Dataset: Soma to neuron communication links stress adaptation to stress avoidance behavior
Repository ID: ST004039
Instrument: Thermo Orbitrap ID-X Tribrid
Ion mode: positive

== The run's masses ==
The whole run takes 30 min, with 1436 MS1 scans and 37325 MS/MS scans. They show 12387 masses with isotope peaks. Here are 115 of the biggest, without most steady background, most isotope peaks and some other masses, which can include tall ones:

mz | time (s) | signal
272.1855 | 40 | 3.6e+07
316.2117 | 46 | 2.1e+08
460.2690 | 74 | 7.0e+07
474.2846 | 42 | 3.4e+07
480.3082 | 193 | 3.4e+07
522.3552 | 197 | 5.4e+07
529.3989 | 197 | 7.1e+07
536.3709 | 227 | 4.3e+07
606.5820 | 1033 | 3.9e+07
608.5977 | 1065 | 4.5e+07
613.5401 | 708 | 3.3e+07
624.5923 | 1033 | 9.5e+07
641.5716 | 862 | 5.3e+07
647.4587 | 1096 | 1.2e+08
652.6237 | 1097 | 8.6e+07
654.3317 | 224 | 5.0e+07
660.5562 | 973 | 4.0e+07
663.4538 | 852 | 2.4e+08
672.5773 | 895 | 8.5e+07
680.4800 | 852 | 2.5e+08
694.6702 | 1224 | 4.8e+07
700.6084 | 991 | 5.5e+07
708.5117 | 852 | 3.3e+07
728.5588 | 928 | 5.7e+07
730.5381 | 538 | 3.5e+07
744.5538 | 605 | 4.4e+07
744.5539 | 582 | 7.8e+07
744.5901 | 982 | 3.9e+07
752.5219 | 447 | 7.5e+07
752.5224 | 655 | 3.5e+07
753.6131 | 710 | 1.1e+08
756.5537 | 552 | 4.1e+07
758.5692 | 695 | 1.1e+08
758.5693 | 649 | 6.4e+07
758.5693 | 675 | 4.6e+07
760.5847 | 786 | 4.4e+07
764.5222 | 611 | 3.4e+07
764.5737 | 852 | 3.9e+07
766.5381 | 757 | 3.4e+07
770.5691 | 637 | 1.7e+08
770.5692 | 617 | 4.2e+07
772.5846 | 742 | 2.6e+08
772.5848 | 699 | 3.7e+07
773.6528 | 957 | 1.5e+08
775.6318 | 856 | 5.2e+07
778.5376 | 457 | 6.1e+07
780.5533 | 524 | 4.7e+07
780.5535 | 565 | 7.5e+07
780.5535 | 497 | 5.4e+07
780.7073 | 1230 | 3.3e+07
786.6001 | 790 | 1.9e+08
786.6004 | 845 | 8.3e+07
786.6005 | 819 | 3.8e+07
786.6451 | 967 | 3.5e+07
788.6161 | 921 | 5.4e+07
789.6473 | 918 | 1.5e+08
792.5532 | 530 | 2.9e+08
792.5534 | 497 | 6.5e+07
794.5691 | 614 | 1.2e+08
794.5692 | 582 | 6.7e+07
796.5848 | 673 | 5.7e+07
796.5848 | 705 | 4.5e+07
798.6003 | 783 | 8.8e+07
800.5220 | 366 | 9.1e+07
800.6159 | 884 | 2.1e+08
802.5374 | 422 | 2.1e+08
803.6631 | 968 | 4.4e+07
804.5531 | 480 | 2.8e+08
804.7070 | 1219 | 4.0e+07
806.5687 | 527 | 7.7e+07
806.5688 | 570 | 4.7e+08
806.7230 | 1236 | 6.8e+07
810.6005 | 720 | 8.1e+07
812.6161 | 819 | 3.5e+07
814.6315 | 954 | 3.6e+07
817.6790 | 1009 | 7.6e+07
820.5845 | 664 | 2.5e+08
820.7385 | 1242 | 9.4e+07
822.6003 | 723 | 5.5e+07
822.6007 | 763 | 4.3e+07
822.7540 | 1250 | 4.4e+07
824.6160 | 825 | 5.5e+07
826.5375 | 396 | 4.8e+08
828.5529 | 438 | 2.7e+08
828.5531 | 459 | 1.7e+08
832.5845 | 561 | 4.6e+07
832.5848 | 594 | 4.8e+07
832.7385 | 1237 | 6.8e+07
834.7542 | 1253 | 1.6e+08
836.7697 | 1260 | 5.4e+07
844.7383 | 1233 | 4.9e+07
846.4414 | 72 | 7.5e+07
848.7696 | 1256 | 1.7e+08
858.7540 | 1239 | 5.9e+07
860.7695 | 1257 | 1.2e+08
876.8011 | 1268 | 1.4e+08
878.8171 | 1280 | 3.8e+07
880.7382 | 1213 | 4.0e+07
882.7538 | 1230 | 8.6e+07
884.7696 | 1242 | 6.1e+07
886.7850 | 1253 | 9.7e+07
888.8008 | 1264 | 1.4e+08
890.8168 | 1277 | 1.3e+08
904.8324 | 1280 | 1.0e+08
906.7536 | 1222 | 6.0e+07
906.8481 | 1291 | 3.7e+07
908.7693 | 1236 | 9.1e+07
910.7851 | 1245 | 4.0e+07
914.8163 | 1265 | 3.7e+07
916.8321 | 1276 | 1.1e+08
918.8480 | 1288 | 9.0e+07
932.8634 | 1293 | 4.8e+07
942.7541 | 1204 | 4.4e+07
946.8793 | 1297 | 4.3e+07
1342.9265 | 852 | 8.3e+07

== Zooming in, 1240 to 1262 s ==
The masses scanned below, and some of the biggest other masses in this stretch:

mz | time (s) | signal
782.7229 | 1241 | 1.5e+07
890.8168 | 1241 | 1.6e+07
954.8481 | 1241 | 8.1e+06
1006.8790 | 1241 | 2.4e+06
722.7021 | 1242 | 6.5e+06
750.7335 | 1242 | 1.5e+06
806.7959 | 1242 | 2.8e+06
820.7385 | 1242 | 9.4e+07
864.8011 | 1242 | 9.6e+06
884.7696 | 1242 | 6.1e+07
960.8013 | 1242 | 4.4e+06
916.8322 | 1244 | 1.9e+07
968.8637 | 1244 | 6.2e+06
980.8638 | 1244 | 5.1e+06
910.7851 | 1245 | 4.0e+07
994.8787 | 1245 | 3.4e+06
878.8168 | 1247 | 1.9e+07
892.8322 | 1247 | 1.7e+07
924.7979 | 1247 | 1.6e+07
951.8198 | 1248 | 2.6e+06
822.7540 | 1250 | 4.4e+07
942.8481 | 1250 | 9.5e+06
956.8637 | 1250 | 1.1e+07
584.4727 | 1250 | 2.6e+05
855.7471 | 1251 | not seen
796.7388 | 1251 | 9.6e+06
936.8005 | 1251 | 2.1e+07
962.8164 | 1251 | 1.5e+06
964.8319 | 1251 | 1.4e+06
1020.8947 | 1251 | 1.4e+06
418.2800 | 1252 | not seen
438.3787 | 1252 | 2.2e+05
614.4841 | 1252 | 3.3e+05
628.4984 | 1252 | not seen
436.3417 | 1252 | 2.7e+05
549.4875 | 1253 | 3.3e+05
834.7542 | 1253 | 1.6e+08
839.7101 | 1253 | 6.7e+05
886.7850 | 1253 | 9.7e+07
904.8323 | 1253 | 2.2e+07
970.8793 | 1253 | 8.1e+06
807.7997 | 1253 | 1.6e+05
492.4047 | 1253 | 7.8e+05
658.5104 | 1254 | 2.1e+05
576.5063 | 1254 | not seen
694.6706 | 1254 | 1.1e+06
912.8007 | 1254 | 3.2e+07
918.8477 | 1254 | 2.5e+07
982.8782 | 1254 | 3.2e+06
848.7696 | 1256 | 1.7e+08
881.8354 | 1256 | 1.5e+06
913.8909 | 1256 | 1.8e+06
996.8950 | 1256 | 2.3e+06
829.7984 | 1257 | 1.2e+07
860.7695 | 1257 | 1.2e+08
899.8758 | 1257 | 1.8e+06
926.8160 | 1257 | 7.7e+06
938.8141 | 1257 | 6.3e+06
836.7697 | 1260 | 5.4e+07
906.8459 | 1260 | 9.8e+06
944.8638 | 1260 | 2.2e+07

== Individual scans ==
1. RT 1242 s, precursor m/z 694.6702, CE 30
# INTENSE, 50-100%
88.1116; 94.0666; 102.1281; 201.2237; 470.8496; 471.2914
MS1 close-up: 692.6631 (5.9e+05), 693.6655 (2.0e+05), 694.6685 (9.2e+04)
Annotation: Ion formula probably C44H88NO4+. A better scan would help confirm this.

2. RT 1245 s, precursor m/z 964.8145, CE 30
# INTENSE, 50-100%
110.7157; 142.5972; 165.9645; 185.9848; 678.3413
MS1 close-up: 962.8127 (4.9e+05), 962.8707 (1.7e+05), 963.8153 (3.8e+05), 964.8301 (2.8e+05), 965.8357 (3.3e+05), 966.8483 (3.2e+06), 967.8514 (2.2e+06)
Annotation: Ion formula probably C62H108NO6+. What was isolated is the M+2 isotope of that ion.

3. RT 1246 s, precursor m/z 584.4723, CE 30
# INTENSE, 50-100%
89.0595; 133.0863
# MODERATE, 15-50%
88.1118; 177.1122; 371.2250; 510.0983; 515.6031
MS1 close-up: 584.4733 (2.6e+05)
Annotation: Composition C30H66NO9+; not identified further. Likely class: Organooxygen compounds.
Annotated peaks: m/z 177.1122 C8H17O4+; m/z 133.0863 C6H13O3+; m/z 89.0595 C4H9O2+

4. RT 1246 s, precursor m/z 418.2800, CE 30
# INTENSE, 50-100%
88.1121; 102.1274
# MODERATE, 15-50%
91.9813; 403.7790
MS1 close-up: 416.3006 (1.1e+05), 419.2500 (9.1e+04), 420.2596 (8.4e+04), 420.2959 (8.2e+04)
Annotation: Ion formula probably C21H40NO7+. A better scan would help confirm this.
Annotated peaks: m/z 102.1274 C6H16N+; m/z 88.1121 C5H14N+

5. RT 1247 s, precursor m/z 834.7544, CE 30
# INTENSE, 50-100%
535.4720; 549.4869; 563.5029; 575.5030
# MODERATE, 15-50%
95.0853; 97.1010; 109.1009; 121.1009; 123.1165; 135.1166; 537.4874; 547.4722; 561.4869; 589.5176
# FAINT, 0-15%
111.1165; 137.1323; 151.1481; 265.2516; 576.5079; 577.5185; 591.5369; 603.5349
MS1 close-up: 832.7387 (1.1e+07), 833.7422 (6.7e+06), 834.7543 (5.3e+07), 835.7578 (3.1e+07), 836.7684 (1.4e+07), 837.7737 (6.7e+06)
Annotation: [M+NH4]+ of TG 49:2, C52H96O6 (rule-based lipid annotation).
Annotated peaks: m/z 603.5349 C39H71O4+; m/z 589.5176 C38H69O4+; m/z 577.5185 C37H69O4+; m/z 575.5030 C37H67O4+; m/z 563.5029 C36H67O4+; m/z 561.4869 C36H65O4+; m/z 549.4869 C35H65O4+; m/z 547.4722 C35H63O4+; m/z 537.4874 C34H65O4+; m/z 535.4720 C34H63O4+; m/z 265.2516 C18H33O+; m/z 151.1481 C11H19+; m/z 137.1323 C10H17+; m/z 135.1166 C10H15+; m/z 123.1165 C9H15+; m/z 121.1009 C9H13+; m/z 111.1165 C8H15+; m/z 109.1009 C8H13+; m/z 97.1010 C7H13+; m/z 95.0853 C7H11+

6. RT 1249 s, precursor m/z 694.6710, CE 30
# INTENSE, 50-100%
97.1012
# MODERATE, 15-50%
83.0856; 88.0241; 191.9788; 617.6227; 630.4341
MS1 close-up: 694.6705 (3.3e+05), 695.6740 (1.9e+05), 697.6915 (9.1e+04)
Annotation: Ion formula probably C44H88NO4+.
Annotated peaks: m/z 617.6227 C42H81O2+; m/z 97.1012 C7H13+; m/z 83.0856 C6H11+

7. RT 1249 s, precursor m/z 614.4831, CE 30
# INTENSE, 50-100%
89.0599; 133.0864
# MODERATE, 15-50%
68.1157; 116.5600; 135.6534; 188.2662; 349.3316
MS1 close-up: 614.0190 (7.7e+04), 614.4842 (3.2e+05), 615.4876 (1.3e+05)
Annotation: Likely formula C31H64O10 ([M+NH4]+, ion C31H68NO10+).
Possible structures for C31H64O10 [M+NH4]+ (probability): CCCCCCCCCCCCCOCCOCCOCCOCCOCCOCCOCCOCCOCCO: 22%; none of these: 78%
Annotated peaks: m/z 133.0864 C6H13O3+; m/z 89.0599 C4H9O2+

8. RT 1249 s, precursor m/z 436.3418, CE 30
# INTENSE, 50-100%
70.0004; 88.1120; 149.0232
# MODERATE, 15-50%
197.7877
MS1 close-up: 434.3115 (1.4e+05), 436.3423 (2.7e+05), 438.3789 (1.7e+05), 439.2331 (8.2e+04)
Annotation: Ion formula probably C26H46NO4+. Likely class: Benzene and substituted derivatives.
Annotated peaks: m/z 149.0232 C8H5O3+

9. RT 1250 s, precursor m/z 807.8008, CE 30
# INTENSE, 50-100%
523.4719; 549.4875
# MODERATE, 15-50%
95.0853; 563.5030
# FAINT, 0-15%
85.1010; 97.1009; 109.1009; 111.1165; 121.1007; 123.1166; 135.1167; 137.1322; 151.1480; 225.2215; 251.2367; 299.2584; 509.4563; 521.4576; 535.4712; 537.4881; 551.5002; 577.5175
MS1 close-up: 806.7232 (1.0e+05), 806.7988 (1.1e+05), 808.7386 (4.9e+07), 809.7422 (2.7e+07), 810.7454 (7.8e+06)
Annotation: Fragments with one fitting formula: 137.1322 C10H17+, 123.1166 C9H15+, 111.1165 C8H15+, 109.1009 C8H13+, 97.1009 C7H13+, 95.0853 C7H11+. Formula: undetermined. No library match.

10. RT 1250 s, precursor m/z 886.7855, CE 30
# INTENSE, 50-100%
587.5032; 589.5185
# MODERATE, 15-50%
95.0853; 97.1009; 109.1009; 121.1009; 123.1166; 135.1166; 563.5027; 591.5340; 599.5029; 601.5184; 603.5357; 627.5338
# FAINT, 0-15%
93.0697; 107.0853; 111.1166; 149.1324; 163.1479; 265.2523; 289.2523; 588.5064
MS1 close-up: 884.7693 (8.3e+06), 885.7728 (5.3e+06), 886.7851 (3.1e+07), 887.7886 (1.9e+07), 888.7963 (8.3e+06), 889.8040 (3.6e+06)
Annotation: Lipid: TG 53:4 (C56H100O6, [M+NH4]+). Sum composition; the individual chains are not resolved.
Annotated peaks: m/z 627.5338 C41H71O4+; m/z 601.5184 C39H69O4+; m/z 599.5029 C39H67O4+; m/z 591.5340 C38H71O4+; m/z 589.5185 C38H69O4+; m/z 587.5032 C38H67O4+; m/z 563.5027 C36H67O4+; m/z 289.2523 C20H33O+; m/z 265.2523 C18H33O+; m/z 163.1479 C12H19+; m/z 149.1324 C11H17+; m/z 135.1166 C10H15+; m/z 123.1166 C9H15+; m/z 121.1009 C9H13+; m/z 111.1166 C8H15+; m/z 109.1009 C8H13+; m/z 107.0853 C8H11+; m/z 97.1009 C7H13+; m/z 95.0853 C7H11+; m/z 93.0697 C7H9+

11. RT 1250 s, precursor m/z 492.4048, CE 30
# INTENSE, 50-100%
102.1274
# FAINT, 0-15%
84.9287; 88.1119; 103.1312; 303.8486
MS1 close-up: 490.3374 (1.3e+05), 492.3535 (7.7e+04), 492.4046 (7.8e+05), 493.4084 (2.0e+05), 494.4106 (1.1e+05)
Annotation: Ion formula probably C30H54NO4+. A better scan would help confirm this.
Annotated peaks: m/z 102.1274 C6H16N+; m/z 88.1119 C5H14N+

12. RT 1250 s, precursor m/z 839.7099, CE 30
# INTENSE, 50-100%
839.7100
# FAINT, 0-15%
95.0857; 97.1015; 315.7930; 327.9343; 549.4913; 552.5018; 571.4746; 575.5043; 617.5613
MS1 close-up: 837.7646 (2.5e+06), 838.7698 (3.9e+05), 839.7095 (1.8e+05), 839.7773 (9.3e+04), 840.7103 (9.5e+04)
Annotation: Comes out with scan 5, and together they fit one molecule, C52H96O6, as [M+NH4]+ there and [M+Na]+ here. So this ion is probably C52H96NaO6+.

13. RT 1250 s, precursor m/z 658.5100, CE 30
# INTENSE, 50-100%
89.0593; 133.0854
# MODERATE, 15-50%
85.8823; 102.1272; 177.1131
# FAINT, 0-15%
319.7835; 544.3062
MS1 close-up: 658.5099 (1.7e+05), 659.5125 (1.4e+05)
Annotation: Fragments with one fitting formula: 133.0854 C6H13O3+, 102.1272 C6H16N+, 89.0593 C4H9O2+. Formula: undetermined. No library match.

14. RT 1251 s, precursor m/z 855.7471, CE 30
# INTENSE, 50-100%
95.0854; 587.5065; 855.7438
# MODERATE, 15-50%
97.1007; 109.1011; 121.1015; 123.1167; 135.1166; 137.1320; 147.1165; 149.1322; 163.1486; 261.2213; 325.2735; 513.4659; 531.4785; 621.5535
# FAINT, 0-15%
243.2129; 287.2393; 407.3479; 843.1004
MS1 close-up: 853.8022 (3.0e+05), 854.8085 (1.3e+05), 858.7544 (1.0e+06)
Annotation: Fragments with one fitting formula: 149.1322 C11H17+, 147.1165 C11H15+, 137.1320 C10H17+, 135.1166 C10H15+, 123.1167 C9H15+, 109.1011 C8H13+, 97.1007 C7H13+, 95.0854 C7H11+. Formula: undetermined. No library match.

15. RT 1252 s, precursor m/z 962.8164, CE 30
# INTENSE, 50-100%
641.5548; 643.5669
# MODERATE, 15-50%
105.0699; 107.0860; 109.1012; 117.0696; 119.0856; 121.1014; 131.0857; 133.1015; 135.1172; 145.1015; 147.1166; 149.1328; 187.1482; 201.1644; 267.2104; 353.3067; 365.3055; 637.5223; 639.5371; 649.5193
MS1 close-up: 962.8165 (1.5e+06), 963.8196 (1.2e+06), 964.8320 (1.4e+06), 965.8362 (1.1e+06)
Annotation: Composition C62H108NO6+; not identified further. Likely class: Glycerolipids.
Annotated peaks: m/z 649.5193 C43H69O4+; m/z 643.5669 C45H73NO+•; m/z 353.3067 C25H39N+•; m/z 267.2104 C20H27+; m/z 187.1482 C14H19+; m/z 149.1328 C11H17+; m/z 147.1166 C11H15+; m/z 145.1015 C11H13+; m/z 135.1172 C10H15+; m/z 133.1015 C10H13+; m/z 131.0857 C10H11+; m/z 121.1014 C9H13+; m/z 119.0856 C9H11+; m/z 117.0696 C9H9+; m/z 109.1012 C8H13+; m/z 107.0860 C8H11+; m/z 105.0699 C8H9+

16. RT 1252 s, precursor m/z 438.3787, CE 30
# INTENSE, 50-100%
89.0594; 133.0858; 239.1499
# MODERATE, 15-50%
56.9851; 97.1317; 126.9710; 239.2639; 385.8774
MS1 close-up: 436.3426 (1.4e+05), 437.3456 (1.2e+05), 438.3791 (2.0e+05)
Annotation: Ion formula probably C23H52NO6+. A better scan would help confirm this.

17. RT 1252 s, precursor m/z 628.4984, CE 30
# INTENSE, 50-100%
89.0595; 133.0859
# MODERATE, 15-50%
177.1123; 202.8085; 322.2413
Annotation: Likely formula C32H66O10 ([M+NH4]+, ion C32H70NO10+).
Possible structures for C32H66O10 [M+NH4]+ (probability): CCCCCCCCCCCCCCOCCOCCOCCOCCOCCOCCOCCOCCOCCO: 26%; none of these: 74%
Annotated peaks: m/z 177.1123 C8H17O4+; m/z 133.0859 C6H13O3+; m/z 89.0595 C4H9O2+

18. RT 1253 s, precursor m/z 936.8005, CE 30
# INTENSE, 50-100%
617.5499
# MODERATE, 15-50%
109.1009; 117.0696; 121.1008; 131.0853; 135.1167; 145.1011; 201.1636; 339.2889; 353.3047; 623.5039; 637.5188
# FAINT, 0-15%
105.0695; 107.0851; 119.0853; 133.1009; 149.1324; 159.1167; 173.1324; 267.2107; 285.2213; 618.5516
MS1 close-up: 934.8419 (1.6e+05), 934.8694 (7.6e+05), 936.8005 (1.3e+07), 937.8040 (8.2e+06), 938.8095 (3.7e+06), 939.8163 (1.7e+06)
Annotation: [M+NH4]+ of TG 57:7, C60H102O6 (rule-based lipid annotation).
Annotated peaks: m/z 637.5188 C42H69O4+; m/z 623.5039 C41H67O4+; m/z 617.5499 C40H73O4+; m/z 353.3047 C22H41O3+; m/z 339.2889 C21H39O3+; m/z 285.2213 C20H29O+; m/z 267.2107 C20H27+; m/z 201.1636 C15H21+; m/z 173.1324 C13H17+; m/z 159.1167 C12H15+; m/z 149.1324 C11H17+; m/z 145.1011 C11H13+; m/z 135.1167 C10H15+; m/z 133.1009 C10H13+; m/z 131.0853 C10H11+; m/z 121.1008 C9H13+; m/z 119.0853 C9H11+; m/z 117.0696 C9H9+; m/z 109.1009 C8H13+; m/z 107.0851 C8H11+; m/z 105.0695 C8H9+

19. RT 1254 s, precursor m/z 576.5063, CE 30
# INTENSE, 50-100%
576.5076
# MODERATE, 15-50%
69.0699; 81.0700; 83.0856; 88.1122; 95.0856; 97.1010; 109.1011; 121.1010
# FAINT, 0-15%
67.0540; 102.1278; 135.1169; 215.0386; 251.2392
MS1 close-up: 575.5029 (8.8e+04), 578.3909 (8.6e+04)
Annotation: Ion formula probably C37H67O4+.

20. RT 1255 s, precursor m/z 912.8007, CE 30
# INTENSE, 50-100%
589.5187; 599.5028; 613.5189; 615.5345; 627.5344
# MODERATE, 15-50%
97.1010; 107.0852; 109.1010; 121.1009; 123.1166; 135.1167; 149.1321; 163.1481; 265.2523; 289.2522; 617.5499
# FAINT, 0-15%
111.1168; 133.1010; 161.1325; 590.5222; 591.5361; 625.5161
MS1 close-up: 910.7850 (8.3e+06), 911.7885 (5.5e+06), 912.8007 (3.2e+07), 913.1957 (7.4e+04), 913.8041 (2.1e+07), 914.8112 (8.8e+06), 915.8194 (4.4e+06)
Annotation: Level 3: TG 55:5 | C58H102O6 | [M+NH4]+. Sum composition; the individual chains are not resolved.
Annotated peaks: m/z 627.5344 C41H71O4+; m/z 625.5161 C41H69O4+; m/z 617.5499 C40H73O4+; m/z 615.5345 C40H71O4+; m/z 613.5189 C40H69O4+; m/z 599.5028 C39H67O4+; m/z 591.5361 C41H69NO+•; m/z 589.5187 C38H69O4+; m/z 289.2522 C20H33O+; m/z 265.2523 C18H33O+; m/z 163.1481 C12H19+; m/z 161.1325 C12H17+; m/z 149.1321 C11H17+; m/z 135.1167 C10H15+; m/z 133.1010 C10H13+; m/z 123.1166 C9H15+; m/z 121.1009 C9H13+; m/z 111.1168 C8H15+; m/z 109.1010 C8H13+; m/z 107.0852 C8H11+; m/z 97.1010 C7H13+

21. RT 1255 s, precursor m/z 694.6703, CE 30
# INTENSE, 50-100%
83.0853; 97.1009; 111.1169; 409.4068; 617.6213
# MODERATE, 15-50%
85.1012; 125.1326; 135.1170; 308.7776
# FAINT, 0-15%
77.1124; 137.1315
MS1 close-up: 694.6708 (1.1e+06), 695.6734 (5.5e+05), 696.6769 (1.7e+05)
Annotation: Composition C44H88NO4+; not identified further.
Annotated peaks: m/z 617.6213 C42H81O2+; m/z 137.1315 C10H17+; m/z 135.1170 C10H15+; m/z 125.1326 C9H17+; m/z 111.1169 C8H15+; m/z 97.1009 C7H13+; m/z 85.1012 C6H13+; m/z 83.0853 C6H11+

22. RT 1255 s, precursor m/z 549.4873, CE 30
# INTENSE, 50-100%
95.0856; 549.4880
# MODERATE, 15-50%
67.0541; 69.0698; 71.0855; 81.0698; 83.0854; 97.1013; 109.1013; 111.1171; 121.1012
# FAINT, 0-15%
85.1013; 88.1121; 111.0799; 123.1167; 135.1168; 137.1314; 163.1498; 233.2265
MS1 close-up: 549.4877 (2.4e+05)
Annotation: Elutes with scan 5, whose fragments include this mass, so it may be a piece formed before the scan. From this scan alone: Likely formula C35H66O5 ([M+H-H2O]+, ion C35H65O4+).
Annotated peaks: m/z 549.4880 C35H65O4+ (precursor); m/z 233.2265 C17H29+; m/z 137.1314 C10H17+; m/z 135.1168 C10H15+; m/z 123.1167 C9H15+; m/z 121.1012 C9H13+; m/z 111.1171 C8H15+; m/z 111.0799 C7H11O+; m/z 109.1013 C8H13+; m/z 97.1013 C7H13+; m/z 95.0856 C7H11+; m/z 85.1013 C6H13+; m/z 83.0854 C6H11+; m/z 81.0698 C6H9+; m/z 71.0855 C5H11+; m/z 69.0698 C5H9+; m/z 67.0541 C5H7+

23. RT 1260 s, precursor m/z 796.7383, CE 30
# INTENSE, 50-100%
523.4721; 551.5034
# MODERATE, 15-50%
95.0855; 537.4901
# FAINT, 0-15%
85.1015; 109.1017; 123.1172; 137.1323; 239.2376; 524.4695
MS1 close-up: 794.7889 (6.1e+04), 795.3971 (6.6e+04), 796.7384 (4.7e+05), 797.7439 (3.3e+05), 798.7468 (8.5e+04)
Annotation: [M+NH4]+ of TG 46:0, C49H94O6 (rule-based lipid annotation). Only the total of carbons and double bonds is known.
Annotated peaks: m/z 551.5034 C35H67O4+; m/z 523.4721 C33H63O4+; m/z 137.1323 C10H17+; m/z 123.1172 C9H15+; m/z 109.1017 C8H13+; m/z 95.0855 C7H11+; m/z 85.1015 C6H13+

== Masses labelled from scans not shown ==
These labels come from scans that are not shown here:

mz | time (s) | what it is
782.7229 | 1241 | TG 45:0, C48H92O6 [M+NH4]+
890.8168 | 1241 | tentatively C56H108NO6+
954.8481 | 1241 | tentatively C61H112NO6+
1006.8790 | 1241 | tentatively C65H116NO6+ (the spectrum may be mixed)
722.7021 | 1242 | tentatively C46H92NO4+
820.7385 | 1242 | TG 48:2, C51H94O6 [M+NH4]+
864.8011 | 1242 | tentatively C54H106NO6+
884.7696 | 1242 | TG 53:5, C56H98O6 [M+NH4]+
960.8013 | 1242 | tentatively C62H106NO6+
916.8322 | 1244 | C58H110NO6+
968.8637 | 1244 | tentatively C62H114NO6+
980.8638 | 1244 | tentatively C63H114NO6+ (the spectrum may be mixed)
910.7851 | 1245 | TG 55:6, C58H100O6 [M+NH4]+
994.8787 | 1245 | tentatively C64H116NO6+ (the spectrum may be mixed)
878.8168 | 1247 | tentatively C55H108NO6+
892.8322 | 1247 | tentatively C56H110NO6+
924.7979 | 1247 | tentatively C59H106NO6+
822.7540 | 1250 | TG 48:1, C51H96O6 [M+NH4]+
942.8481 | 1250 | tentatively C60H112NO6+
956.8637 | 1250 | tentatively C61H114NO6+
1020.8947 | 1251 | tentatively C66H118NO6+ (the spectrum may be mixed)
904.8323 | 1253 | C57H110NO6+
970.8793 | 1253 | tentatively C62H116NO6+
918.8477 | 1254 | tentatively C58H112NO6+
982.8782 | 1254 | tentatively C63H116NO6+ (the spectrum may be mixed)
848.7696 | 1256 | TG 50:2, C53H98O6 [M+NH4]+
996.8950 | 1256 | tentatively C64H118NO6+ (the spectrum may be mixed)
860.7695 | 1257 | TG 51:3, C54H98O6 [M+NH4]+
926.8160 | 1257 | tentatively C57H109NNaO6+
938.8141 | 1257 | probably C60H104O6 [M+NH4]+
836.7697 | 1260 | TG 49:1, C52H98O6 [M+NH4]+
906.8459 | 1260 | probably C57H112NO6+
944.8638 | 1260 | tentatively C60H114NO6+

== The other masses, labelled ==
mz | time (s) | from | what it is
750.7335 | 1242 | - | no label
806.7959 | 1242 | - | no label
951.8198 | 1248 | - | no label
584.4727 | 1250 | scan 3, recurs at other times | C30H66NO9+ (perhaps background, or a peak's tail)
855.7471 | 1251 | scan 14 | no label
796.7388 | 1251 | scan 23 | TG 46:0, C49H94O6 [M+NH4]+
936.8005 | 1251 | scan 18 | TG 57:7, C60H102O6 [M+NH4]+
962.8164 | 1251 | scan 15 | C62H108NO6+
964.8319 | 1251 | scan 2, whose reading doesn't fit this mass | no label
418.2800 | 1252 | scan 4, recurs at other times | tentatively C21H40NO7+ (not in the survey scan, so doubtful) (perhaps background, or a peak's tail)
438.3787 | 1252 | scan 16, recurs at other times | tentatively C23H52NO6+ (perhaps background, or a peak's tail)
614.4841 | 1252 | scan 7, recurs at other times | probably C31H64O10 [M+NH4]+ (perhaps background, or a peak's tail)
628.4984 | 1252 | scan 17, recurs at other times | probably C32H66O10 [M+NH4]+ (not in the survey scan, so doubtful) (perhaps background, or a peak's tail)
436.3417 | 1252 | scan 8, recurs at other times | tentatively C26H46NO4+ (perhaps background, or a peak's tail)
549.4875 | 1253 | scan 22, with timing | C35H65O4+, probably an in-source fragment of the molecule that gives 834.7542 (TG 49:2)
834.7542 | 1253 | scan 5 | TG 49:2, C52H96O6 [M+NH4]+
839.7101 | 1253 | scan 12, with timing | probably [M+Na]+ of the molecule that gives 834.7542 (TG 49:2)
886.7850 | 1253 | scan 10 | TG 53:4, C56H100O6 [M+NH4]+
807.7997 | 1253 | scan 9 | no label
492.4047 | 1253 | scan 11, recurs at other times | tentatively C30H54NO4+ (perhaps background, or a peak's tail)
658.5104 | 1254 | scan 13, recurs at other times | no label (perhaps background, or a peak's tail)
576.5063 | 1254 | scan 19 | perhaps an isotope peak of C37H67O4+ (not in the survey scan, so doubtful)
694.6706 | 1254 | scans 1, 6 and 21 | tentatively C44H88NO4+
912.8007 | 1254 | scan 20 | TG 55:5, C58H102O6 [M+NH4]+
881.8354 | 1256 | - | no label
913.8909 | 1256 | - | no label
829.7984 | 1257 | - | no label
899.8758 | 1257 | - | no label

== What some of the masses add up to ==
- At 1253 s, 3 masses probably come from one molecule, TG 49:2 (C52H96O6): 834.7542 [M+NH4]+, 839.7101 [M+Na]+ and 549.4875 fragment.